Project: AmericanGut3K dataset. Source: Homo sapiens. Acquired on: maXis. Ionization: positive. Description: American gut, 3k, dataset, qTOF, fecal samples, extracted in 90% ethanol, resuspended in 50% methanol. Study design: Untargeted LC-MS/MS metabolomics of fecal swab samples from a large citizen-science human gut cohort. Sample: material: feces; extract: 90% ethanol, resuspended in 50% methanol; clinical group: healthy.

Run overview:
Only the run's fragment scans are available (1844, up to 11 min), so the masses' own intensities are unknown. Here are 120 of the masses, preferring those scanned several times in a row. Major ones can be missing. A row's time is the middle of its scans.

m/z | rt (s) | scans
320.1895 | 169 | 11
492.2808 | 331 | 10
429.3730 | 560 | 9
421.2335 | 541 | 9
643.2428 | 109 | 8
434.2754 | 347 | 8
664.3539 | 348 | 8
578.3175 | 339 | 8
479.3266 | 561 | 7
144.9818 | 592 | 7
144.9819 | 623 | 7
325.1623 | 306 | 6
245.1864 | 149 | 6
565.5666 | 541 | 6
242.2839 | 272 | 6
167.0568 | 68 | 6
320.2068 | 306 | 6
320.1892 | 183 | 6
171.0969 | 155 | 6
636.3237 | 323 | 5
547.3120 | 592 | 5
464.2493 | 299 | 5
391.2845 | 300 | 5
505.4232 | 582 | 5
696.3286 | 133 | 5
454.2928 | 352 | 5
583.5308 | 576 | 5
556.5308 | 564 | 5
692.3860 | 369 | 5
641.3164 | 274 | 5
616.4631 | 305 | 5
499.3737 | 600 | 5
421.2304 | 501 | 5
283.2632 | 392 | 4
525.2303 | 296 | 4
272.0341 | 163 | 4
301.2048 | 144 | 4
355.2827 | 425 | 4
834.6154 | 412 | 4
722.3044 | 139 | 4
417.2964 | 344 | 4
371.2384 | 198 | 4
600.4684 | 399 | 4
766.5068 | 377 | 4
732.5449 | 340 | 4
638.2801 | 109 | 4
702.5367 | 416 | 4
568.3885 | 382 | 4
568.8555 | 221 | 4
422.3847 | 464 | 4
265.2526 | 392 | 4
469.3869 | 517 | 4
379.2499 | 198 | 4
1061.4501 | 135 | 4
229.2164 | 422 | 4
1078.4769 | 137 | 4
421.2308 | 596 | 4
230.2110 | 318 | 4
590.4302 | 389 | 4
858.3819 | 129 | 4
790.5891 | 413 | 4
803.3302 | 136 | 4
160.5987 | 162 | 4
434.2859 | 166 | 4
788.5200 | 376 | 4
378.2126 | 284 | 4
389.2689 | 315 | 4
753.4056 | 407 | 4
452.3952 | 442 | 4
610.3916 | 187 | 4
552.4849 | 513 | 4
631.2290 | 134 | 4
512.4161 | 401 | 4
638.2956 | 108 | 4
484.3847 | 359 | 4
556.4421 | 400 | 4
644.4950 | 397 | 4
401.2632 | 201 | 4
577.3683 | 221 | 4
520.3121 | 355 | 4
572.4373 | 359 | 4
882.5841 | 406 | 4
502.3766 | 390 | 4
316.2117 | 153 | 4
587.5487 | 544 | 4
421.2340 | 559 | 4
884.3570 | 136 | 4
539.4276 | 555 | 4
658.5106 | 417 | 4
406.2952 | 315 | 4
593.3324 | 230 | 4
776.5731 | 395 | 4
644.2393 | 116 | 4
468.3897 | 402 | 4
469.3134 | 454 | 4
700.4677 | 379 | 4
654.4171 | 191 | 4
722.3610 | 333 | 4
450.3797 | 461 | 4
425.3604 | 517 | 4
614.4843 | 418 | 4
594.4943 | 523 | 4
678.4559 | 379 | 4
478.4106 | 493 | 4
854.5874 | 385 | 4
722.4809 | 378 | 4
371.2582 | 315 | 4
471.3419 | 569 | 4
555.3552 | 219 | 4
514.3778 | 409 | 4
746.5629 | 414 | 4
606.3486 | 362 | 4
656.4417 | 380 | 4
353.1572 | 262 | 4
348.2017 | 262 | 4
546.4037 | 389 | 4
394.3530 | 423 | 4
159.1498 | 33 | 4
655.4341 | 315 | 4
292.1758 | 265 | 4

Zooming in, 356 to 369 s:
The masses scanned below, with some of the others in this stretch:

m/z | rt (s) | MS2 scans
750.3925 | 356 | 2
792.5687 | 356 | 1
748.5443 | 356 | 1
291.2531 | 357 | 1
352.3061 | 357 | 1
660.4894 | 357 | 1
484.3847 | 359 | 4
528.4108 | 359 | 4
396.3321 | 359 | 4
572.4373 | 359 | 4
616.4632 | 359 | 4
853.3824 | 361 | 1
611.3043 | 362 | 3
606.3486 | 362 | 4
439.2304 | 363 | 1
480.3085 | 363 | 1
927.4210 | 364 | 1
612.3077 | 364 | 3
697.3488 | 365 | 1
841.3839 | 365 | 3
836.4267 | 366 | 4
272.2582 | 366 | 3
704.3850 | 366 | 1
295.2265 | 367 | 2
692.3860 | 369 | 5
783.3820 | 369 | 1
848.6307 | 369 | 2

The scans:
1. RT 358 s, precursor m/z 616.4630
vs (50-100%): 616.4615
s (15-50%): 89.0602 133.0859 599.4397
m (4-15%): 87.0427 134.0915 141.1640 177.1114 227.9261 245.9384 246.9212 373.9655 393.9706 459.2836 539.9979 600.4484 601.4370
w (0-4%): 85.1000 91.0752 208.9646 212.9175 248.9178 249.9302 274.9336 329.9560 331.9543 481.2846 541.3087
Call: Ion C30H66NO11+, likely [M+NH4]+ of C30H62O11; structure open.

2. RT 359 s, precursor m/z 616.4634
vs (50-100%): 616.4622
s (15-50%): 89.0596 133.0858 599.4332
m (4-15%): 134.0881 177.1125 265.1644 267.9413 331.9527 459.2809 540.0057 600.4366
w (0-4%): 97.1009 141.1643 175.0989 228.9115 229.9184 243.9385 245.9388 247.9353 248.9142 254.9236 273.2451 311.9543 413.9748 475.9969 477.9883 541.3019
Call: Ion C30H66NO11+, likely [M+NH4]+ of C30H62O11; structure open. (p = 0.75).
Peak formulas, by exact mass:
616.4622 C30H66NO11+ precursor
599.4332 C30H63O11+ loss of NH3
459.2809 C20H43O11+
265.1644 C12H25O6+
175.0989 C11H13NO+•
141.1643 C10H21+
97.1009 C7H13+
89.0596 C4H9O2+
Structure candidates for C30H62O11 [M+NH4]+, most likely first:
CCCCCCCCCCOCCOCCOCCOCCOCCOCCOCCOCCOCCOCCO: 0.19
something else: 0.81

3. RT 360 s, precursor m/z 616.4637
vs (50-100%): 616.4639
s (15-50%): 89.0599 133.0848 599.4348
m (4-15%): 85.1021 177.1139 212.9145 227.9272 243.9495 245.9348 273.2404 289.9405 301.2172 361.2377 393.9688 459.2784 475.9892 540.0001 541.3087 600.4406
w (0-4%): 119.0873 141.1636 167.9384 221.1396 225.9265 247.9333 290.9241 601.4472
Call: Ion formula probably C30H66NO11+. (p = 0.80).
Peak formulas, by exact mass:
616.4639 C30H66NO11+ precursor
599.4348 C30H63O11+ loss of NH3
459.2784 C20H43O11+
301.2172 C20H29O2+
273.2404 C16H33O3+
221.1396 C13H19NO2+•
141.1636 C10H21+
89.0599 C4H9O2+

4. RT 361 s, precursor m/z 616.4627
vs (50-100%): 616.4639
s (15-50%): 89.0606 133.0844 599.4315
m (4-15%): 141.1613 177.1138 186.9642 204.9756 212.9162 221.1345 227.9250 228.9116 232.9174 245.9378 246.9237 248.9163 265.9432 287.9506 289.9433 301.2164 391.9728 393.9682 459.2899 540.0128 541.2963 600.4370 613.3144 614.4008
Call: Ion formula probably C30H66NO11+.

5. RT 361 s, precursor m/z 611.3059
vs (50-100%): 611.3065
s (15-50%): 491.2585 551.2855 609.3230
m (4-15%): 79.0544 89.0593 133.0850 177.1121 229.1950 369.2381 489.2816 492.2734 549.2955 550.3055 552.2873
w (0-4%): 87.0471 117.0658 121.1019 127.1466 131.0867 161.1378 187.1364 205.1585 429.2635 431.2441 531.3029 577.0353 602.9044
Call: Ion formula probably C29H48NaO12+. This scan alone may not settle the call. (p = 0.81).
Peak formulas, by exact mass:
611.3065 C29H48NaO12+ precursor
551.2855 C29H43O10+
492.2734 C27H40O8+•
491.2585 C25H40NaO8+
429.2635 C26H37O5+
369.2381 C22H34NaO3+
229.1950 C17H25+
205.1585 C14H21O+
121.1019 C9H13+
89.0593 C4H9O2+
79.0544 C6H7+

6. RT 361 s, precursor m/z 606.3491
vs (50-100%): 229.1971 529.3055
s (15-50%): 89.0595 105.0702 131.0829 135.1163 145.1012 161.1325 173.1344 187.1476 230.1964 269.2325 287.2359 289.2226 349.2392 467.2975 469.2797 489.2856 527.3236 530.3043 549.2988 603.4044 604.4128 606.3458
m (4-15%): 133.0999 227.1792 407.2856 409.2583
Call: Ion formula probably C29H52NO12+. This scan alone may not settle the call. (p = 0.77).
Peak formulas, by exact mass:
606.3458 C29H52NO12+ precursor
530.3043 C27H46O10+•
527.3236 C28H47O9+ loss of CH5NO3
489.2856 C28H41O7+
469.2797 C25H41O8+
467.2975 C26H43O7+
409.2583 C23H37O6+
287.2359 C20H31O+
227.1792 C17H23+
187.1476 C14H19+
161.1325 C12H17+
145.1012 C11H13+
135.1163 C10H15+
105.0702 C8H9+
89.0595 C4H9O2+

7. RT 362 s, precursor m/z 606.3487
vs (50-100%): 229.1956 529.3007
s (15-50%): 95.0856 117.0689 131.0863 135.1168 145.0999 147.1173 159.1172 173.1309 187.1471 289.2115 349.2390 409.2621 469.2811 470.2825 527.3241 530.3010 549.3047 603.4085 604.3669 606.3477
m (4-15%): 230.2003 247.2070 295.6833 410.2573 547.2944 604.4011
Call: Ion formula probably C29H52NO12+. This scan alone may not settle the call. (p = 0.75).
Peak formulas, by exact mass:
606.3477 C29H52NO12+ precursor
547.2944 C26H45NO11+•
529.3007 C27H45O10+ loss of C2H7NO2
409.2621 C26H35NO3+•
229.1956 C17H25+
187.1471 C14H19+
159.1172 C12H15+
147.1173 C11H15+
145.0999 C11H13+
135.1168 C10H15+
131.0863 C10H11+
117.0689 C9H9+
95.0856 C7H11+

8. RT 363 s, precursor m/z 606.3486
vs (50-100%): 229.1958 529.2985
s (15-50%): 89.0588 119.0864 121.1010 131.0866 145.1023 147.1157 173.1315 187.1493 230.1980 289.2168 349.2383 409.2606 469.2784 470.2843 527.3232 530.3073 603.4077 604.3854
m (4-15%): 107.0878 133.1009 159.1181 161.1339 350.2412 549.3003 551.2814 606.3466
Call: Ion formula probably C29H52NO12+. This scan alone may not settle the call. (p = 0.69).
Peak formulas, by exact mass:
606.3466 C29H52NO12+ precursor
530.3073 C27H46O10+•
529.2985 C27H45O10+ loss of C2H7NO2
527.3232 C28H47O9+ loss of CH5NO3
469.2784 C25H41O8+
409.2606 C26H35NO3+•
349.2383 C21H33O4+
289.2168 C19H29O2+
229.1958 C17H25+
173.1315 C13H17+
147.1157 C11H15+
121.1010 C9H13+
89.0588 C4H9O2+

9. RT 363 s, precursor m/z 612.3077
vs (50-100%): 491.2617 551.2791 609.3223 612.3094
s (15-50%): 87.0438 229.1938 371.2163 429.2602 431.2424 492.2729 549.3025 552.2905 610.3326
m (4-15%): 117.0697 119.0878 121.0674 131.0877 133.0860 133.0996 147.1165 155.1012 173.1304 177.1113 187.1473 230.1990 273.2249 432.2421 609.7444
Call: Ion formula probably C29H48NaO12+. What was isolated is the M+1 isotope of that ion. (p = 0.74)

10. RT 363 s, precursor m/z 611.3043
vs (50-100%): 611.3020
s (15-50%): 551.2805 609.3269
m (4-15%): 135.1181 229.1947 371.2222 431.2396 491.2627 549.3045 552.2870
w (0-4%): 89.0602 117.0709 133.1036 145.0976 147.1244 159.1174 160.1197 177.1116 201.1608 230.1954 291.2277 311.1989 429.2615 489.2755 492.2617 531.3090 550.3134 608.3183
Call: Ion formula probably C29H48NaO12+. This scan alone may not settle the call. (p = 0.79).
Peak formulas, by exact mass:
611.3020 C29H48NaO12+ precursor
552.2870 C27H45NaO10+•
551.2805 C27H44NaO10+ loss of C2H4O2
549.3045 C28H46NaO9+ loss of CH2O3
431.2396 C23H36NaO6+
291.2277 C17H32NaO2+
229.1947 C17H25+
159.1174 C12H15+
89.0602 C4H9O2+

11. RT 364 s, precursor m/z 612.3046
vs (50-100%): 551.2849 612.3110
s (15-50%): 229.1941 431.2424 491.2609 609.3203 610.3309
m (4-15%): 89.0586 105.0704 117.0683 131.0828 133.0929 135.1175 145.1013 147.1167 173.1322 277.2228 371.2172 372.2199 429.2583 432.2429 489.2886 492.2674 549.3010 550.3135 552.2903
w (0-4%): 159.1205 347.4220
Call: Small ions: 173.1322 C13H17+, 147.1167 C11H15+, 145.1013 C11H13+, 135.1175 C10H15+, 105.0704 C8H9+, 89.0586 C4H9O2+.

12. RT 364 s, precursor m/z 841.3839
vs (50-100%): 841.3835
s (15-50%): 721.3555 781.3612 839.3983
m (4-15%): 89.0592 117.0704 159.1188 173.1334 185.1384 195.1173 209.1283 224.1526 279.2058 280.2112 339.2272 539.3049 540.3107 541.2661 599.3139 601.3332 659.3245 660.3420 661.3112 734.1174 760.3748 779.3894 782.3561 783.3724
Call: Ion formula probably C41H54N8NaO10+. This scan alone may not settle the call. (p = 0.70).
Peak formulas, by exact mass:
841.3835 C41H54N8NaO10+ precursor
782.3561 C40H51N6NaO9+•
781.3612 C39H50N8NaO8+ loss of C2H4O2
279.2058 C16H27N2O2+
195.1173 C15H15+
185.1384 C8H17N4O+
117.0704 C9H9+

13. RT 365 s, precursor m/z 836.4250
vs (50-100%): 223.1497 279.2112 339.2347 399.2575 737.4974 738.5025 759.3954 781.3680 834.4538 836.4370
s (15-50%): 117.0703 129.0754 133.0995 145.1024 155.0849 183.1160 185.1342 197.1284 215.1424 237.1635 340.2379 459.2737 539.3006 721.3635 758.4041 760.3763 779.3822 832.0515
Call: Ion formula probably C39H66NO18+. This ion alone may not settle the call.

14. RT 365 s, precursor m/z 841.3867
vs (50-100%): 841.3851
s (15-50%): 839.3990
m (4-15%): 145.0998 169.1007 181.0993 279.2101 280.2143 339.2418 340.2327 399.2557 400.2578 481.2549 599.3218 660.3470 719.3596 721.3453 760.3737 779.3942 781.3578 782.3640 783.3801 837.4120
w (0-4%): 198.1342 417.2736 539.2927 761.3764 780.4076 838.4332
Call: Ion formula probably C41H54N8NaO10+. This scan alone may not settle the call. (p = 0.72).
Peak formulas, by exact mass:
841.3851 C41H54N8NaO10+ precursor
782.3640 C40H51N6NaO9+•
781.3578 C39H50N8NaO8+ loss of C2H4O2
279.2101 C21H27+
198.1342 C8H16N5O+
169.1007 C13H13+

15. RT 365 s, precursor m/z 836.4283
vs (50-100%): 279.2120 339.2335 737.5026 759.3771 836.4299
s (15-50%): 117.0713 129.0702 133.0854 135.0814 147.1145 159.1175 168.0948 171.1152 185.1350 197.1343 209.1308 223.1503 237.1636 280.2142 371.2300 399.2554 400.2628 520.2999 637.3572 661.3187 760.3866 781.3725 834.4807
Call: Small ions: 159.1175 C12H15+, 129.0702 C10H9+.

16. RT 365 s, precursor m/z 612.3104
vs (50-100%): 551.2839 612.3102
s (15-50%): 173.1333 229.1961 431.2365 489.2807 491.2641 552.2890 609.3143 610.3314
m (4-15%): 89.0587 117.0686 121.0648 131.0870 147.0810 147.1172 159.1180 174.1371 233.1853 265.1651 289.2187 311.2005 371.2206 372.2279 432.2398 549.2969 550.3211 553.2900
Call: Small ions: 147.1172 C11H15+, 89.0587 C4H9O2+.

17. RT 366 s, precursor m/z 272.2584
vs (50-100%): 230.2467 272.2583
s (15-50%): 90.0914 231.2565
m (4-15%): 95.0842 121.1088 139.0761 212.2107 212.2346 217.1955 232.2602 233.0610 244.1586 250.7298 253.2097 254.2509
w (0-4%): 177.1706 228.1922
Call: Ion C16H34NO2+, likely [M+H]+ of C16H33NO2; structure open. This scan alone may not settle the call. (p = 0.76).
Peak formulas, by exact mass:
272.2583 C16H34NO2+ precursor
230.2467 C14H32NO+ loss of C2H2O
90.0914 C4H12NO+

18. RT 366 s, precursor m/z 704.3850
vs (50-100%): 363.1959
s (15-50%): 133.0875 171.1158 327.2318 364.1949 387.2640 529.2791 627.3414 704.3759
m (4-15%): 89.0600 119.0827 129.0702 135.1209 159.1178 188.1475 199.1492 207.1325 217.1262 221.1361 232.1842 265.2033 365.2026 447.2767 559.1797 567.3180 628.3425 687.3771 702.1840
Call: Ion formula probably C34H58NO14+. (p = 0.74).
Peak formulas, by exact mass:
704.3759 C34H58NO14+ precursor
628.3425 C32H52O12+•
364.1949 C16H30NO8+
363.1959 C24H27O3+
327.2318 C22H31O2+
171.1158 C13H15+
129.0702 C10H9+
89.0600 C4H9O2+

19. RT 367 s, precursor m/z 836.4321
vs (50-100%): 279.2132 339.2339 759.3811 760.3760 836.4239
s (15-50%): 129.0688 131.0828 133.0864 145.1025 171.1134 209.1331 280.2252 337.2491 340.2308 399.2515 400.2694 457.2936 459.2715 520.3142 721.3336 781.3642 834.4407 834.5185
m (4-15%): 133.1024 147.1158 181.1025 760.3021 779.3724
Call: Small ions: 147.1158 C11H15+, 129.0688 C10H9+.

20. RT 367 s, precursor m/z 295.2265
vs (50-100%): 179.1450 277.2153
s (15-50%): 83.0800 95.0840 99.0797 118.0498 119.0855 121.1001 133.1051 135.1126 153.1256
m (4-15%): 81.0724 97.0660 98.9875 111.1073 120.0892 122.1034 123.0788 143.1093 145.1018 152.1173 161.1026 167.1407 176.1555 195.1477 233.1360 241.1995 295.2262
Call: Ion formula C18H31O3+; adduct and structure open. Much of the strong signal is not assigned to this ion.

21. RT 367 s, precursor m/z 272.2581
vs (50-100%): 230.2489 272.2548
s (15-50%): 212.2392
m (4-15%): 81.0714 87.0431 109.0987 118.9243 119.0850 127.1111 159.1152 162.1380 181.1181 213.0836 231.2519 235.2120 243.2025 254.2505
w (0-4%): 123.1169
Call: Small ions: 87.0431 C4H7O2+.

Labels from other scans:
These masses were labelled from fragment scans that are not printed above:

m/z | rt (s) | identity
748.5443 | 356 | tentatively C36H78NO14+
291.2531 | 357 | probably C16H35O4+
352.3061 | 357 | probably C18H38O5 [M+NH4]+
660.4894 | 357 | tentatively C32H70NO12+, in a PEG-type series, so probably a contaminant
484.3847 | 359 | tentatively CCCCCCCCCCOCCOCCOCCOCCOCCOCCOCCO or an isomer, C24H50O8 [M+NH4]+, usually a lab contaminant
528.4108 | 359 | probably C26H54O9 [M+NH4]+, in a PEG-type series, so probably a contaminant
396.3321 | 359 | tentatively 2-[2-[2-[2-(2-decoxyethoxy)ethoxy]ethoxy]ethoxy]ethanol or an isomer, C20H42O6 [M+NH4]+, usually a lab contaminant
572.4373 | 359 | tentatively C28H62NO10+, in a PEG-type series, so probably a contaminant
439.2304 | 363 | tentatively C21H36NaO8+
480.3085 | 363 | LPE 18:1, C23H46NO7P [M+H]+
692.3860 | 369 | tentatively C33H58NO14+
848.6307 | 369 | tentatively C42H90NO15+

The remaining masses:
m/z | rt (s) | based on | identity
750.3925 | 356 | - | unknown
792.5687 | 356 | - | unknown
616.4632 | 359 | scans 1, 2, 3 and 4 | probably C30H62O11 [M+NH4]+, in a PEG-type series, so probably a contaminant
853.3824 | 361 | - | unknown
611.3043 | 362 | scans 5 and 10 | tentatively C29H48NaO12+
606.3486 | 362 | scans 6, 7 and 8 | tentatively C29H52NO12+
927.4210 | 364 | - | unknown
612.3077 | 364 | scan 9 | perhaps an isotope peak of C29H48NaO12+
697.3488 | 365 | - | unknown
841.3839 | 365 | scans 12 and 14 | tentatively C41H54N8NaO10+
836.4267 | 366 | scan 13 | tentatively C39H66NO18+
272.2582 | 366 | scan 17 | probably C16H33NO2 [M+H]+
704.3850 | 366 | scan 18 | tentatively C34H58NO14+
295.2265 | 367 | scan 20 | probably C18H31O3+ (the spectrum may be mixed)
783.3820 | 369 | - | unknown